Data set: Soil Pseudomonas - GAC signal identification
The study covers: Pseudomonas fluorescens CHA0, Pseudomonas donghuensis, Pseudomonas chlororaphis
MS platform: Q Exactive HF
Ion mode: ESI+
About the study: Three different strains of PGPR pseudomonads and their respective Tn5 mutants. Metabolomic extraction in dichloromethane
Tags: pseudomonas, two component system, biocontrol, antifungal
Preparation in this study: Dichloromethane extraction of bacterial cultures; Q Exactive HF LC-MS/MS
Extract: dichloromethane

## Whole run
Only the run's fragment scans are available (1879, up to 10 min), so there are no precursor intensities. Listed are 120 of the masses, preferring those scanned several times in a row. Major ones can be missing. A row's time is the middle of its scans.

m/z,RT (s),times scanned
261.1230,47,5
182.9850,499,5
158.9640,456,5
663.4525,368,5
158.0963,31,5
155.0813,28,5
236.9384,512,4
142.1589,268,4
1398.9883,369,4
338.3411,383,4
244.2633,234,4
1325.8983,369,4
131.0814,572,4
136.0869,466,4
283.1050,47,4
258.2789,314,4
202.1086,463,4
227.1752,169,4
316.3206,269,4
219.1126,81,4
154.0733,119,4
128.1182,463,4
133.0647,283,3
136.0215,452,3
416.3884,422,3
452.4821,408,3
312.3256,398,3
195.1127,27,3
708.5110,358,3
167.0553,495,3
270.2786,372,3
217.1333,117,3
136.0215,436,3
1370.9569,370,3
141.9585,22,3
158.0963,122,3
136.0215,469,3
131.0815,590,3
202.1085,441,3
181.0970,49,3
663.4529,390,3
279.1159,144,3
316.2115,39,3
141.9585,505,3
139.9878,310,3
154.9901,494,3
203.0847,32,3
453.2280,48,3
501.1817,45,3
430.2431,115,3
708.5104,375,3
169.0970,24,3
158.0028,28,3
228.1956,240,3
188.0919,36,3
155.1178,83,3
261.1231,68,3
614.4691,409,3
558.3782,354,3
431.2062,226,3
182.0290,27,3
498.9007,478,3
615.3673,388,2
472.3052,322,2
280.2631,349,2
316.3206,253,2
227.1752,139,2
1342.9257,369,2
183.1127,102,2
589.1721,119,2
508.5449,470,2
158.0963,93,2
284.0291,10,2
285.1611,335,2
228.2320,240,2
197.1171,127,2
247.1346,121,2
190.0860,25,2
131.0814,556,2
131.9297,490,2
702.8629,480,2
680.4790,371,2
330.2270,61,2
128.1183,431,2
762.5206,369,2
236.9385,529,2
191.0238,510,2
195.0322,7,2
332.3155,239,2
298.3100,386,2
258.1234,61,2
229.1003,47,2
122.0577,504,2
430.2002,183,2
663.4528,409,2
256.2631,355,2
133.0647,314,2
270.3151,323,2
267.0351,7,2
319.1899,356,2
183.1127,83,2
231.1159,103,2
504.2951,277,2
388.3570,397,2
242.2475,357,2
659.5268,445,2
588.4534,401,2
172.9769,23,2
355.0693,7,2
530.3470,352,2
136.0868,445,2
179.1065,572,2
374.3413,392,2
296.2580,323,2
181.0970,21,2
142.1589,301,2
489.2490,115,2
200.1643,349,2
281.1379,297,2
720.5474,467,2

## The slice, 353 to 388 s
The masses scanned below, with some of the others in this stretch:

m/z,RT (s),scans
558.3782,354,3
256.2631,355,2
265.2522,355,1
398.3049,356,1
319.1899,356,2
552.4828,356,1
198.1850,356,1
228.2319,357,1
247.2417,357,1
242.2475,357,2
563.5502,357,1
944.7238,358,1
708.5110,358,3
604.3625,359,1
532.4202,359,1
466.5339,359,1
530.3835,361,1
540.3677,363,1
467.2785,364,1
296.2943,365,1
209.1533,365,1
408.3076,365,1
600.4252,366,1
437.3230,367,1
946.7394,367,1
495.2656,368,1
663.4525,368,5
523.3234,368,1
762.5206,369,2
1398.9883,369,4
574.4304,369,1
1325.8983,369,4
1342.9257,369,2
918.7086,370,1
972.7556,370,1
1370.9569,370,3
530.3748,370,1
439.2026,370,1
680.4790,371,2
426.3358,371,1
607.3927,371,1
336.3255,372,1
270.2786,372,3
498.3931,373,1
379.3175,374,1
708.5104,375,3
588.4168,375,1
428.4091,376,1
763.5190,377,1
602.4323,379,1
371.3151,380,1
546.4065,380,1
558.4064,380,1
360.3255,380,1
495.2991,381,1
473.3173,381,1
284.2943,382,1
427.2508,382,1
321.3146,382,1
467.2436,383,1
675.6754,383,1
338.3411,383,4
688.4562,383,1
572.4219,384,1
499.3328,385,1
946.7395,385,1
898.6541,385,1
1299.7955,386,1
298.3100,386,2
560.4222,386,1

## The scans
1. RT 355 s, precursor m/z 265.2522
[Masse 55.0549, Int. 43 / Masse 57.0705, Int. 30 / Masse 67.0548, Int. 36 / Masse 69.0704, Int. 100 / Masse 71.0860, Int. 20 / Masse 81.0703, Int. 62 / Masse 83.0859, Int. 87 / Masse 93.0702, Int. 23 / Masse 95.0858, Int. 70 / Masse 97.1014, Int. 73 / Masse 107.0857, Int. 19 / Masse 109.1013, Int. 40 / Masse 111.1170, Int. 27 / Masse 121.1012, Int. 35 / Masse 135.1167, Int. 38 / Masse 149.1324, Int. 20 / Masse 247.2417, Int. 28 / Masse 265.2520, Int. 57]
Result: Likely formula C18H34O2 ([M+H-H2O]+, ion C18H33O+). Class: Fatty Acyls.
Peak assignments:
55.0549: C4H7+
57.0705: C4H9+
67.0548: C5H7+
69.0704: C5H9+
71.0860: C5H11+
81.0703: C6H9+
83.0859: C6H11+
93.0702: C7H9+
95.0858: C7H11+
97.1014: C7H13+
107.0857: C8H11+
109.1013: C8H13+
111.1170: C8H15+
121.1012: C9H13+
135.1167: C10H15+
149.1324: C11H17+
247.2417: C18H31+ (loss of H2O)
265.2520: C18H33O+ (precursor)

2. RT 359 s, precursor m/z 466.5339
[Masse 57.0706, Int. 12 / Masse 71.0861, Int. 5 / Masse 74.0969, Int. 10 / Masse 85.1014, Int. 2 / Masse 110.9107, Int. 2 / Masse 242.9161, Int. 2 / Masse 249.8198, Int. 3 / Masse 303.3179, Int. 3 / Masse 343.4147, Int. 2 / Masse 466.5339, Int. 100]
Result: Ion formula C32H68N+; adduct and structure open. Class: Organonitrogen compounds.
Peak assignments:
57.0706: C4H9+
71.0861: C5H11+
74.0969: C4H12N+
85.1014: C6H13+
466.5339: C32H68N+ (precursor)

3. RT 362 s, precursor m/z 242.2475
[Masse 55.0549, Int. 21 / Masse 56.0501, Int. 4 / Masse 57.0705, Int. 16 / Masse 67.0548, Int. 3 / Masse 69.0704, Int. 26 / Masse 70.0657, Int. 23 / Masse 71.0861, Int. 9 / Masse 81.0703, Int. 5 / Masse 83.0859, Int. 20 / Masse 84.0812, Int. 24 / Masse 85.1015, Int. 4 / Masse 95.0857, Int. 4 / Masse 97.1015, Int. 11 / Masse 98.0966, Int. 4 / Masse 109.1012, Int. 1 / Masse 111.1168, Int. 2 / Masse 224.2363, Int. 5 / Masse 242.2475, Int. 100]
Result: Likely formula C15H31NO ([M+H]+, ion C15H32NO+).
Peak assignments:
55.0549: C4H7+
56.0501: C3H6N+
57.0705: C4H9+
67.0548: C5H7+
69.0704: C5H9+
70.0657: C4H8N+
71.0861: C5H11+
81.0703: C6H9+
83.0859: C6H11+
84.0812: C5H10N+
85.1015: C6H13+
95.0857: C7H11+
97.1015: C7H13+
98.0966: C6H12N+
109.1012: C8H13+
111.1168: C8H15+
242.2475: C15H32NO+ (precursor)

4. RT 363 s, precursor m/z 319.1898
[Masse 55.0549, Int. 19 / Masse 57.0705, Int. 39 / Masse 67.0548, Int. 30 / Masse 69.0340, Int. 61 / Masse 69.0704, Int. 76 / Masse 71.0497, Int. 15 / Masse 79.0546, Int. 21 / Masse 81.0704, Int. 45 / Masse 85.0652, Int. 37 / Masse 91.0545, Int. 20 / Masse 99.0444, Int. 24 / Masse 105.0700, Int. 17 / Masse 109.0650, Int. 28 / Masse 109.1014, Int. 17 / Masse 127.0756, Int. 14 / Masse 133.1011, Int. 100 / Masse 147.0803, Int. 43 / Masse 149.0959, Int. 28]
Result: Likely formula C19H26O4 ([M+H]+, ion C19H27O4+).
Peak assignments:
55.0549: C4H7+
57.0705: C4H9+
67.0548: C5H7+
69.0340: C4H5O+
69.0704: C5H9+
71.0497: C4H7O+
79.0546: C6H7+
81.0704: C6H9+
85.0652: C5H9O+
91.0545: C7H7+
99.0444: C5H7O2+
105.0700: C8H9+
109.0650: C7H9O+
109.1014: C8H13+
127.0756: C7H11O2+
133.1011: C10H13+
147.0803: C10H11O+
149.0959: C10H13O+

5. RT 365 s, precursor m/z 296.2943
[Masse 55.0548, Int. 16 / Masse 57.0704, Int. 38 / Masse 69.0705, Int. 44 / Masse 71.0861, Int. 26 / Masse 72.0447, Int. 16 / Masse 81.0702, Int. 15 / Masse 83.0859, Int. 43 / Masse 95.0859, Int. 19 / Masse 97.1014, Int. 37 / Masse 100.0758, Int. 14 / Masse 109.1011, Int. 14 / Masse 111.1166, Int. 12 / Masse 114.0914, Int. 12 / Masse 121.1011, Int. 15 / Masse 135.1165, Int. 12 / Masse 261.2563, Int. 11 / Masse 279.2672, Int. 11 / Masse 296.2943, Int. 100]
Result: Ion formula C19H38NO+; adduct and structure open. Class: Fatty Acyls.
Peak assignments:
55.0548: C4H7+
57.0704: C4H9+
69.0705: C5H9+
71.0861: C5H11+
72.0447: C3H6NO+
81.0702: C6H9+
83.0859: C6H11+
95.0859: C7H11+
97.1014: C7H13+
100.0758: C5H10NO+
109.1011: C8H13+
111.1166: C8H15+
114.0914: C6H12NO+
121.1011: C9H13+
135.1165: C10H15+
296.2943: C19H38NO+ (precursor)

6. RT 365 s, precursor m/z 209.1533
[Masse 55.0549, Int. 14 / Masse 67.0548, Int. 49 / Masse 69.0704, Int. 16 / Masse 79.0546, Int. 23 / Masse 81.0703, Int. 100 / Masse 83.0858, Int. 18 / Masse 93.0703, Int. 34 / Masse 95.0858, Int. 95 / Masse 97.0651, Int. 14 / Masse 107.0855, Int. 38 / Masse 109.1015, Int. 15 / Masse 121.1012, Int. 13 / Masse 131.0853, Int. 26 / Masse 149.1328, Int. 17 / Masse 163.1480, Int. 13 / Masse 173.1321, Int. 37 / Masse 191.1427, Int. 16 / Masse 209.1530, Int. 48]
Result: Ion formula C13H21O2+; adduct and structure open.
Peak assignments:
55.0549: C4H7+
67.0548: C5H7+
69.0704: C5H9+
79.0546: C6H7+
81.0703: C6H9+
83.0858: C6H11+
93.0703: C7H9+
95.0858: C7H11+
97.0651: C6H9O+
107.0855: C8H11+
109.1015: C8H13+
121.1012: C9H13+ (loss of C4H8O2)
131.0853: C10H11+
149.1328: C11H17+ (loss of C2H4O2)
163.1480: C12H19+ (loss of CH2O2)
173.1321: C13H17+ (loss of 2 H2O)
191.1427: C13H19O+ (loss of H2O)
209.1530: C13H21O2+ (precursor)

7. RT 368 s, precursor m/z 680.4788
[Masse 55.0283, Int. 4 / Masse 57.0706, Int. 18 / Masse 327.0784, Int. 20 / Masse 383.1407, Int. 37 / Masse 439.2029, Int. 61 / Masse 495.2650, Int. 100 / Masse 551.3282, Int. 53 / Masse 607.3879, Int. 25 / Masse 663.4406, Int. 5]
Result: [M+NH4]+ of C42H63O4P, probably Tris(2,4-di-tert-butylphenyl)phosphate, CC(C)(C)c1ccc(OP(=O)(Oc2ccc(C(C)(C)C)cc2C(C)(C)C)Oc2ccc(C(C)(C)C)cc2C(C)(C)C)c(C(C)(C)C)c1. Class: Organic phosphoric acids and derivatives.
Peak assignments:
57.0706: C4H9+
327.0784: C18H16O4P+
383.1407: C22H24O4P+
439.2029: C26H32O4P+
495.2650: C30H40O4P+
551.3282: C34H48O4P+
Possible structures for C42H63O4P [M+NH4]+ (probability):
Tris(2,4-di-tert-butylphenyl)phosphate, CC(C)(C)c1ccc(OP(=O)(Oc2ccc(C(C)(C)C)cc2C(C)(C)C)Oc2ccc(C(C)(C)C)cc2C(C)(C)C)c(C(C)(C)C)c1, p=82%
something else, p=18%

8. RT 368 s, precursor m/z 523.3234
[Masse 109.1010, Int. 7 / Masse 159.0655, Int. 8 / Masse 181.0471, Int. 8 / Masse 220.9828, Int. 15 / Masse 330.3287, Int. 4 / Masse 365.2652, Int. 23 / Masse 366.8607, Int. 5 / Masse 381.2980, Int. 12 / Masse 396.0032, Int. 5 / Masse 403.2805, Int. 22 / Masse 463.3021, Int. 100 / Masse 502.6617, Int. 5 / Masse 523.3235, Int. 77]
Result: Likely formula C27H48O8 ([M+Na]+, ion C27H48NaO8+).
Peak assignments:
109.1010: C8H13+
159.0655: C7H11O4+
181.0471: C7H10NaO4+
381.2980: C21H42NaO4+
463.3021: C25H44NaO6+ (loss of C2H4O2)
523.3235: C27H48NaO8+ (precursor)

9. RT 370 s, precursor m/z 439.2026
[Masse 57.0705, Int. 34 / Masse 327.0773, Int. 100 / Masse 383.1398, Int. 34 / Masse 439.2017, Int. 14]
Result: Likely formula C26H31O4P ([M+H]+, ion C26H32O4P+).
Peak assignments:
57.0705: C4H9+
327.0773: C18H16O4P+
383.1398: C22H24O4P+ (loss of C4H8)
439.2017: C26H32O4P+ (precursor)
Possible structures for C26H31O4P [M+H]+ (probability):
bis(4-tert-butylphenyl) phenyl phosphate, CC(C)(C)c1ccc(OP(=O)(Oc2ccccc2)Oc2ccc(C(C)(C)C)cc2)cc1, p=16%
bis(2-tert-butylphenyl) phenyl phosphate, CC(C)(C)c1ccccc1OP(=O)(Oc1ccccc1)Oc1ccccc1C(C)(C)C, p=15%
(2,4-ditert-butylphenyl) diphenyl phosphate, CC(C)(C)c1ccc(OP(=O)(Oc2ccccc2)Oc2ccccc2)c(C(C)(C)C)c1, p=5%
bis(3-tert-butylphenyl) phenyl phosphate, CC(C)(C)c1cccc(OP(=O)(Oc2ccccc2)Oc2cccc(C(C)(C)C)c2)c1, p=3%
something else, p=61%

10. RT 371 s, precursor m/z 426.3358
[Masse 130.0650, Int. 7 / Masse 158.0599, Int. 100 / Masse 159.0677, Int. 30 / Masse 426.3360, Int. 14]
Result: Ion formula C28H44NO2+; adduct and structure open.
Peak assignments:
130.0650: C9H8N+
158.0599: C10H8NO+
159.0677: C10H9NO+•
426.3360: C28H44NO2+ (precursor)

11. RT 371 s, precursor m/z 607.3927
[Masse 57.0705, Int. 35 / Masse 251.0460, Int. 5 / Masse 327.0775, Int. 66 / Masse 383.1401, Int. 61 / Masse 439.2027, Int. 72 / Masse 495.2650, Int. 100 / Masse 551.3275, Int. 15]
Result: Likely formula C38H55O4P ([M+H]+, ion C38H56O4P+). Class: Organic phosphoric acids and derivatives.
Peak assignments:
57.0705: C4H9+
251.0460: C12H12O4P+
327.0775: C18H16O4P+
383.1401: C22H24O4P+
439.2027: C26H32O4P+
495.2650: C30H40O4P+
551.3275: C34H48O4P+ (loss of C4H8)
Possible structures for C38H55O4P [M+H]+ (probability):
CC(C)(C)c1ccc(OP(=O)(Oc2ccc(C(C)(C)C)cc2C(C)(C)C)Oc2ccc(C(C)(C)C)cc2C(C)(C)C)cc1 (in silico), p=15%
(2-tert-butylphenyl) bis(2,4-ditert-butylphenyl) phosphate, CC(C)(C)c1ccc(OP(=O)(Oc2ccccc2C(C)(C)C)Oc2ccc(C(C)(C)C)cc2C(C)(C)C)c(C(C)(C)C)c1, p=14%
something else, p=71%

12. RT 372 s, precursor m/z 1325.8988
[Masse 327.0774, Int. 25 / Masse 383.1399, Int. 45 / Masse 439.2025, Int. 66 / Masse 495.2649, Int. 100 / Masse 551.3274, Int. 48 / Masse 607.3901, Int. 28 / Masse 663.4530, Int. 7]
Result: Elutes with scan 7, and together they fit one molecule, C42H63O4P, as [M+NH4]+ there and [2M+H]+ here. Tentatively Tris(2,4-di-tert-butylphenyl)phosphate, CC(C)(C)c1ccc(OP(=O)(Oc2ccc(C(C)(C)C)cc2C(C)(C)C)Oc2ccc(C(C)(C)C)cc2C(C)(C)C)c(C(C)(C)C)c1 (C42H63O4P, [2M+H]+). Class: Organic phosphoric acids and derivatives. This ion alone may not settle the call.
Peak assignments:
327.0774: C18H16O4P+
383.1399: C22H24O4P+

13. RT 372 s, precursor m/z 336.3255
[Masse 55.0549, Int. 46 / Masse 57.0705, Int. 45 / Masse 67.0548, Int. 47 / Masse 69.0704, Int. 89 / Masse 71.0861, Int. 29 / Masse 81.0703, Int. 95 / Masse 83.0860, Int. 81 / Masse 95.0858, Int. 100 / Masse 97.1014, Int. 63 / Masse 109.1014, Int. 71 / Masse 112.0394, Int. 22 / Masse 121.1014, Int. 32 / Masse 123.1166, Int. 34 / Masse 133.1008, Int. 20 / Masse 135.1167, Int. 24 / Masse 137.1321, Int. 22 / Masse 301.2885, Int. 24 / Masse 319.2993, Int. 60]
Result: Tentatively the lipid FA 22:2 amide (C22H41NO, [M+H]+).
Peak assignments:
55.0549: C4H7+
57.0705: C4H9+
67.0548: C5H7+
69.0704: C5H9+
71.0861: C5H11+
81.0703: C6H9+
83.0860: C6H11+
95.0858: C7H11+
97.1014: C7H13+
109.1014: C8H13+
121.1014: C9H13+
123.1166: C9H15+
133.1008: C10H13+
135.1167: C10H15+
137.1321: C10H17+
301.2885: C22H37+ (loss of H2O + NH3)
319.2993: C22H39O+ (loss of NH3)

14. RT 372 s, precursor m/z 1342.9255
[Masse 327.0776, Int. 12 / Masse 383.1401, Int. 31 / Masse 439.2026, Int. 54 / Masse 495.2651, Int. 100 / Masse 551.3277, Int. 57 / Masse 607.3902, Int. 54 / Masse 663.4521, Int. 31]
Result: Appears at about the same time as scan 7, and the two masses fit one molecule, C42H63O4P, as [M+NH4]+ there and [2M+NH4]+ here. Tentatively Tris(2,4-di-tert-butylphenyl)phosphate, CC(C)(C)c1ccc(OP(=O)(Oc2ccc(C(C)(C)C)cc2C(C)(C)C)Oc2ccc(C(C)(C)C)cc2C(C)(C)C)c(C(C)(C)C)c1 (C42H63O4P, [2M+NH4]+). Class: Organic phosphoric acids and derivatives. This ion alone may not settle the call.
Peak assignments:
327.0776: C18H16O4P+
383.1401: C22H24O4P+
439.2026: C26H32O4P+

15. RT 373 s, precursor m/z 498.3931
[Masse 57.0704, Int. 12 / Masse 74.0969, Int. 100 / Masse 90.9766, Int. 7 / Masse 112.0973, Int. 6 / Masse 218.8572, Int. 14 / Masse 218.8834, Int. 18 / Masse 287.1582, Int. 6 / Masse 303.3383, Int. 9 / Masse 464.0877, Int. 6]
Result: Best ion formula, uncertain: C32H52NO3+. A better scan would help confirm this.
Peak assignments:
57.0704: C4H9+
74.0969: C4H12N+

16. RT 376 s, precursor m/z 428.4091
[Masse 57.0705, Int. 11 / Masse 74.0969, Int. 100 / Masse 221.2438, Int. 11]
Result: Ion formula C26H54NO3+; adduct and structure open. Class: Fatty Acyls.
Peak assignments:
57.0705: C4H9+

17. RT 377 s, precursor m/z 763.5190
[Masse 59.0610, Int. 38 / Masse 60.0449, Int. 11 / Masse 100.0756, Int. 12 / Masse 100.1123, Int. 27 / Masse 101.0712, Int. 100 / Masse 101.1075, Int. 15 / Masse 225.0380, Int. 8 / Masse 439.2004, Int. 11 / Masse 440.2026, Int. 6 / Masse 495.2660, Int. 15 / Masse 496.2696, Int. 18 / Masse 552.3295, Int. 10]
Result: Low-mass fragments fit 101.1075 C5H13N2+, 101.0712 C4H9N2O+, 100.1123 C6H14N+, 100.0756 C5H10NO+.

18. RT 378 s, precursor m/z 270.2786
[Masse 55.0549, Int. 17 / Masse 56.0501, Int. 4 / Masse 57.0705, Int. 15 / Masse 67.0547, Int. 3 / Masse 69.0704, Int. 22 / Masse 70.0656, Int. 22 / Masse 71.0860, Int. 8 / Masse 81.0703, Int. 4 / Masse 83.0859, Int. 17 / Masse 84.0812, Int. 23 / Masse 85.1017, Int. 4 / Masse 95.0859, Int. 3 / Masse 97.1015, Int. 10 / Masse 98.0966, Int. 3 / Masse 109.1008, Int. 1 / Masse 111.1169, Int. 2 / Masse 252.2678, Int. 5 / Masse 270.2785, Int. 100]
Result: Ion formula C17H36NO+; adduct and structure open.
Peak assignments:
55.0549: C4H7+
56.0501: C3H6N+
57.0705: C4H9+
67.0547: C5H7+
69.0704: C5H9+
70.0656: C4H8N+
71.0860: C5H11+
81.0703: C6H9+
83.0859: C6H11+
84.0812: C5H10N+
85.1017: C6H13+
95.0859: C7H11+
97.1015: C7H13+
98.0966: C6H12N+
109.1008: C8H13+
111.1169: C8H15+
252.2678: C17H34N+ (loss of H2O)
270.2785: C17H36NO+ (precursor)

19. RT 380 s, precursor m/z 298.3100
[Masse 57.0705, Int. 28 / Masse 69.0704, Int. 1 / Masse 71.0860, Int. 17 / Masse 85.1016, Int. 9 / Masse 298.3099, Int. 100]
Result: Ion formula C19H40NO+; adduct and structure open.
Peak assignments:
57.0705: C4H9+
69.0704: C5H9+
71.0860: C5H11+
85.1016: C6H13+
298.3099: C19H40NO+ (precursor)

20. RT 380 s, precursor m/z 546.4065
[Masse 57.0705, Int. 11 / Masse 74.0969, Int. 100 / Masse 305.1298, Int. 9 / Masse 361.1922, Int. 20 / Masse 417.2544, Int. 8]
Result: Ranked ion formulas (unconfirmed): C33H57NO3P+, score 0.20. Low-mass fragments fit 74.0969 C4H12N+.

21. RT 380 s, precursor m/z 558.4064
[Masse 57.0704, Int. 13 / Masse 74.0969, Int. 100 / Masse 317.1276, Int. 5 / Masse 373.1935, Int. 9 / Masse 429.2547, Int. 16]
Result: Ranked ion formulas (unconfirmed): C34H57NO3P+, score 0.19. Low-mass fragments fit 74.0969 C4H12N+.

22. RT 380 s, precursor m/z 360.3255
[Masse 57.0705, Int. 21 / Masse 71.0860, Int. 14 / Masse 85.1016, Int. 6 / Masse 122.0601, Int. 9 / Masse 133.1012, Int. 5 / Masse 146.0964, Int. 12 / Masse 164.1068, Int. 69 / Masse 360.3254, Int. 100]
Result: Ion formula C24H42NO+; adduct and structure open.
Peak assignments:
57.0705: C4H9+
71.0860: C5H11+
85.1016: C6H13+
122.0601: C7H8NO+
133.1012: C10H13+
146.0964: C10H12N+
164.1068: C10H14NO+
360.3254: C24H42NO+ (precursor)

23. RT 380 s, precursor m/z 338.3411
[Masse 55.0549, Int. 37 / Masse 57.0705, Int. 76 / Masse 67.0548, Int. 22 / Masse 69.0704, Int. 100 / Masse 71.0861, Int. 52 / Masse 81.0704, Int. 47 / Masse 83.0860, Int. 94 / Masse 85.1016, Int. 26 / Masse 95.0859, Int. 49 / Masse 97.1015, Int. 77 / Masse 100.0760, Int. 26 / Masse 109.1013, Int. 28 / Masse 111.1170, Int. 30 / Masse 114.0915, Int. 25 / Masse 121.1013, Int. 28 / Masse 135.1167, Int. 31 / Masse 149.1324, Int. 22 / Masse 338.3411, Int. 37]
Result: Ion formula C22H44NO+; adduct and structure open. Class: Fatty Acyls. Possibly formed in the source.
Peak assignments:
55.0549: C4H7+
57.0705: C4H9+
67.0548: C5H7+
69.0704: C5H9+
71.0861: C5H11+
81.0704: C6H9+
83.0860: C6H11+
85.1016: C6H13+
95.0859: C7H11+
97.1015: C7H13+
100.0760: C5H10NO+
109.1013: C8H13+
111.1170: C8H15+
114.0915: C6H12NO+
121.1013: C9H13+
135.1167: C10H15+
149.1324: C11H17+
338.3411: C22H44NO+ (precursor)

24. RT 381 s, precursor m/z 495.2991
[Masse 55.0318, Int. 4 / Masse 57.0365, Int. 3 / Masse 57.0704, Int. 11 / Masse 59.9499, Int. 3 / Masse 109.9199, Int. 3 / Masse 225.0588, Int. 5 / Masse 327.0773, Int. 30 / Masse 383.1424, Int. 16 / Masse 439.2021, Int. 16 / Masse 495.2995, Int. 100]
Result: Ion formula C29H45NaO3P+; adduct and structure open. This ion alone may not settle the call.

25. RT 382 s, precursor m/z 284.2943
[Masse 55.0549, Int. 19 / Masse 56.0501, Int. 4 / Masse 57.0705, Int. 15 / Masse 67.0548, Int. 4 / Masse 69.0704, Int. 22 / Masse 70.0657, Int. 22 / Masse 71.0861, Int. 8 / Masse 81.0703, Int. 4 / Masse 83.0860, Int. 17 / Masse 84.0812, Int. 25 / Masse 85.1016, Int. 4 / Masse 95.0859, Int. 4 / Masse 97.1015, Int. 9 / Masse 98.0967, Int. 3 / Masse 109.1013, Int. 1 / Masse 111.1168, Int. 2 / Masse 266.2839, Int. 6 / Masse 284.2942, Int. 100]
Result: Likely formula C18H37NO ([M+H]+, ion C18H38NO+).
Peak assignments:
55.0549: C4H7+
56.0501: C3H6N+
57.0705: C4H9+
67.0548: C5H7+
69.0704: C5H9+
70.0657: C4H8N+
71.0861: C5H11+
81.0703: C6H9+
83.0860: C6H11+
84.0812: C5H10N+
85.1016: C6H13+
95.0859: C7H11+
97.1015: C7H13+
98.0967: C6H12N+
109.1013: C8H13+
111.1168: C8H15+
266.2839: C18H36N+ (loss of H2O)
284.2942: C18H38NO+ (precursor)
Possible structures for C18H37NO [M+H]+ (probability):
N-octadecylidenehydroxylamine, CCCCCCCCCCCCCCCCCC=NO, p=18%
something else, p=82%

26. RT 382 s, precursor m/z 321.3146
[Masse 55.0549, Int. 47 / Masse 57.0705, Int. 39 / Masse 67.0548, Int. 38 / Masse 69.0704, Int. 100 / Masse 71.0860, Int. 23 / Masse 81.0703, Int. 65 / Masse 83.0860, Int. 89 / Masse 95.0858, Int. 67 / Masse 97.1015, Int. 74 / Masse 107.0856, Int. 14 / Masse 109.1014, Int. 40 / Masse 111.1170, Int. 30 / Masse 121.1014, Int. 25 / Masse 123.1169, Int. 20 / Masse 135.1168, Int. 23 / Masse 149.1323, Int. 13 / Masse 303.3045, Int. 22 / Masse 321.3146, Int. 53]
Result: Ion formula C22H41O+; adduct and structure open. Class: Fatty Acyls. Possibly formed in the source.
Peak assignments:
55.0549: C4H7+
57.0705: C4H9+
67.0548: C5H7+
69.0704: C5H9+
71.0860: C5H11+
81.0703: C6H9+
83.0860: C6H11+
95.0858: C7H11+
97.1015: C7H13+
107.0856: C8H11+
109.1014: C8H13+
111.1170: C8H15+
121.1014: C9H13+
123.1169: C9H15+
135.1168: C10H15+
149.1323: C11H17+
303.3045: C22H39+ (loss of H2O)
321.3146: C22H41O+ (precursor)

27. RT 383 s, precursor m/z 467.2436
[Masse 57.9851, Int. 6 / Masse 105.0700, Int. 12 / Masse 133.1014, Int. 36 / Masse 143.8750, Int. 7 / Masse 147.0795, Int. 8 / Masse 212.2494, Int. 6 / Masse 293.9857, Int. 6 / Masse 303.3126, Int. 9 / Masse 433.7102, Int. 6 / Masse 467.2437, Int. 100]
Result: Best ion formula, uncertain: C29H31N4O2+.
Peak assignments:
105.0700: C8H9+
133.1014: C10H13+
147.0795: C8H9N3+•
467.2437: C29H31N4O2+ (precursor)

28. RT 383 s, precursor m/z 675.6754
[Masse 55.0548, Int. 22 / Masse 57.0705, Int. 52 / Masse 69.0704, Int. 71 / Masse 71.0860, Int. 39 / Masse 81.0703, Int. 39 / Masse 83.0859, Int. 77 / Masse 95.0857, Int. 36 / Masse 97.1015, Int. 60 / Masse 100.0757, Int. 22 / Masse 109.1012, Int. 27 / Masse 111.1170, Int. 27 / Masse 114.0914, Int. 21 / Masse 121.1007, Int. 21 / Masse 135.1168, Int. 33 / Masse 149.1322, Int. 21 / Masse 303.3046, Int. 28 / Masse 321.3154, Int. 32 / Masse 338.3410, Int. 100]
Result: Ion formula C44H87N2O2+; adduct and structure open. Class: Fatty Acyls.
Peak assignments:
55.0548: C4H7+
57.0705: C4H9+
69.0704: C5H9+
71.0860: C5H11+
81.0703: C6H9+
83.0859: C6H11+
95.0857: C7H11+
97.1015: C7H13+
100.0757: C5H10NO+
109.1012: C8H13+
111.1170: C8H15+
114.0914: C6H12NO+
121.1007: C9H13+
135.1168: C10H15+
149.1322: C11H17+
303.3046: C22H39+
321.3154: C22H41O+
338.3410: C22H44NO+

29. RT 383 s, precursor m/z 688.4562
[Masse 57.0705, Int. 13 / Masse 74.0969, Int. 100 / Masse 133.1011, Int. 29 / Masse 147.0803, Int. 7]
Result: Ranked ion formulas (unconfirmed): C43H62NO6+, score 0.52; C35H66N3O8S+, score 0.13. Assuming C43H62NO6+: fragment formulas: 147.0803 C10H11O+, 133.1011 C10H13+, 74.0969 C4H12N+, 57.0705 C4H9+.

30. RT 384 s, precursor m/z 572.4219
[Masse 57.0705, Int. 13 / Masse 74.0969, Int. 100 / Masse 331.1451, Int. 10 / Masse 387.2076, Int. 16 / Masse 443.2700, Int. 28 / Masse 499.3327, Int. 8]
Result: Ranked ion formulas (unconfirmed): C35H59NO3P+, score 0.18. Low-mass fragments fit 74.0969 C4H12N+.

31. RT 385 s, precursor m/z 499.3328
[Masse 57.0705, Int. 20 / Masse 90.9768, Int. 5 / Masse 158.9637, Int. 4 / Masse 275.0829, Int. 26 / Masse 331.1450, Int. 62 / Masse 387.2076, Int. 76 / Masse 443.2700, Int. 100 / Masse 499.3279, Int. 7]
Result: Best ion formula, uncertain: C31H48O3P+. Class: Benzene and substituted derivatives.
Peak assignments:
57.0705: C4H9+
275.0829: C15H16O3P+
331.1450: C19H24O3P+
387.2076: C23H32O3P+
443.2700: C27H40O3P+ (loss of C4H8)
499.3279: C31H48O3P+ (precursor)

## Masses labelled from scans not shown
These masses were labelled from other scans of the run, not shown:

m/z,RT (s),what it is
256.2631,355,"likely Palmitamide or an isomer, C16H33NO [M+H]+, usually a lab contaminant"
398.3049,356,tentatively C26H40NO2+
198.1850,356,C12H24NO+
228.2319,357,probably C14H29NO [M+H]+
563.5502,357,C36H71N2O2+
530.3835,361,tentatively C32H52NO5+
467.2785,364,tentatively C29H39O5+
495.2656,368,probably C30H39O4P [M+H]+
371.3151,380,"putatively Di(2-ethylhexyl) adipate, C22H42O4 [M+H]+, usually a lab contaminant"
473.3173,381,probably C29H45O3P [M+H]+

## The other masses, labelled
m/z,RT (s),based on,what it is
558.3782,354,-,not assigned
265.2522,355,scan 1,probably C18H34O2 [M+H-H2O]+
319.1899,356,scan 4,probably C19H26O4 [M+H]+
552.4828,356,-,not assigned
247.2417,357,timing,probably [M+H-2H2O]+ of the molecule that gives 265.2522 (C18H34O2)
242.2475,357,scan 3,probably C15H31NO [M+H]+
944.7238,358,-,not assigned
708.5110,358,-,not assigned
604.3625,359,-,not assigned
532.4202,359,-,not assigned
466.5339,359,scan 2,C32H68N+
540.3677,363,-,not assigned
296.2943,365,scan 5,C19H38NO+
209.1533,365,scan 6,C13H21O2+
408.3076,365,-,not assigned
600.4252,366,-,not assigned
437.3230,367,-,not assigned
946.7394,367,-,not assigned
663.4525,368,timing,"probably [M+H]+ of the molecule that gives 680.4790 (likely Tris(2,4-di-tert-butylphenyl)phosphate), usually a lab contaminant"
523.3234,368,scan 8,probably C27H48O8 [M+Na]+
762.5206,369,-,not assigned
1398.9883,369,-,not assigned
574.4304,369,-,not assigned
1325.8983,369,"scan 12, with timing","probably [2M+H]+ of the molecule that gives 680.4790 (likely Tris(2,4-di-tert-butylphenyl)phosphate), usually a lab contaminant"
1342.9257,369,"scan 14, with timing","probably [2M+NH4]+ of the molecule that gives 680.4790 (likely Tris(2,4-di-tert-butylphenyl)phosphate), usually a lab contaminant"
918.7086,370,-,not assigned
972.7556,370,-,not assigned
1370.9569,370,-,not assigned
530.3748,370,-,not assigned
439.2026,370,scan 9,probably C26H31O4P [M+H]+
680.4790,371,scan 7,"likely Tris(2,4-di-tert-butylphenyl)phosphate, C42H63O4P [M+NH4]+, usually a lab contaminant"
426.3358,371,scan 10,C28H44NO2+
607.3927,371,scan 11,probably C38H55O4P [M+H]+
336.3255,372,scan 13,"tentatively FA 22:2 amide, C22H41NO [M+H]+, usually a lab contaminant"
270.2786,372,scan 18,C17H36NO+
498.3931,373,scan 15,tentatively C32H52NO3+
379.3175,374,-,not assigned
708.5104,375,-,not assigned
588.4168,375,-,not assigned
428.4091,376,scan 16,C26H54NO3+
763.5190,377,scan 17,not assigned
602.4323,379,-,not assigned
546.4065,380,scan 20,not assigned
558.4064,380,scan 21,not assigned
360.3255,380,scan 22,C24H42NO+
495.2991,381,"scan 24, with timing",probably [M+Na]+ of the molecule that gives 473.3173 (C29H45O3P)
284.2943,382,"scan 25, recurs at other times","probably C18H37NO [M+H]+ (perhaps background, or a peak's tail)"
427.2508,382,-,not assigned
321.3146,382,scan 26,C22H41O+
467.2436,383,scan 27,tentatively C29H31N4O2+
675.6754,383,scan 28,C44H87N2O2+
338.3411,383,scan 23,C22H44NO+
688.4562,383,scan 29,not assigned
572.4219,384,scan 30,not assigned
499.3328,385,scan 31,tentatively C31H48O3P+
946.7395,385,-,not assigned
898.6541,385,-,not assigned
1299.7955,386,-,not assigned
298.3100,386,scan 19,C19H40NO+
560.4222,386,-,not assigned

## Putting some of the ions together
- At 355 s, 2 masses probably come from one molecule, C18H34O2: 265.2522 [M+H-H2O]+ and 247.2417 [M+H-2H2O]+.
- At 371 s, 4 masses probably come from one molecule, likely Tris(2,4-di-tert-butylphenyl)phosphate (C42H63O4P), usually a lab contaminant: 680.4790 [M+NH4]+, 663.4525 [M+H]+, 1325.8983 [2M+H]+ and 1342.9257 [2M+NH4]+.
- At 381 s, 2 masses probably come from one molecule, C29H45O3P: 473.3173 [M+H]+ and 495.2991 [M+Na]+.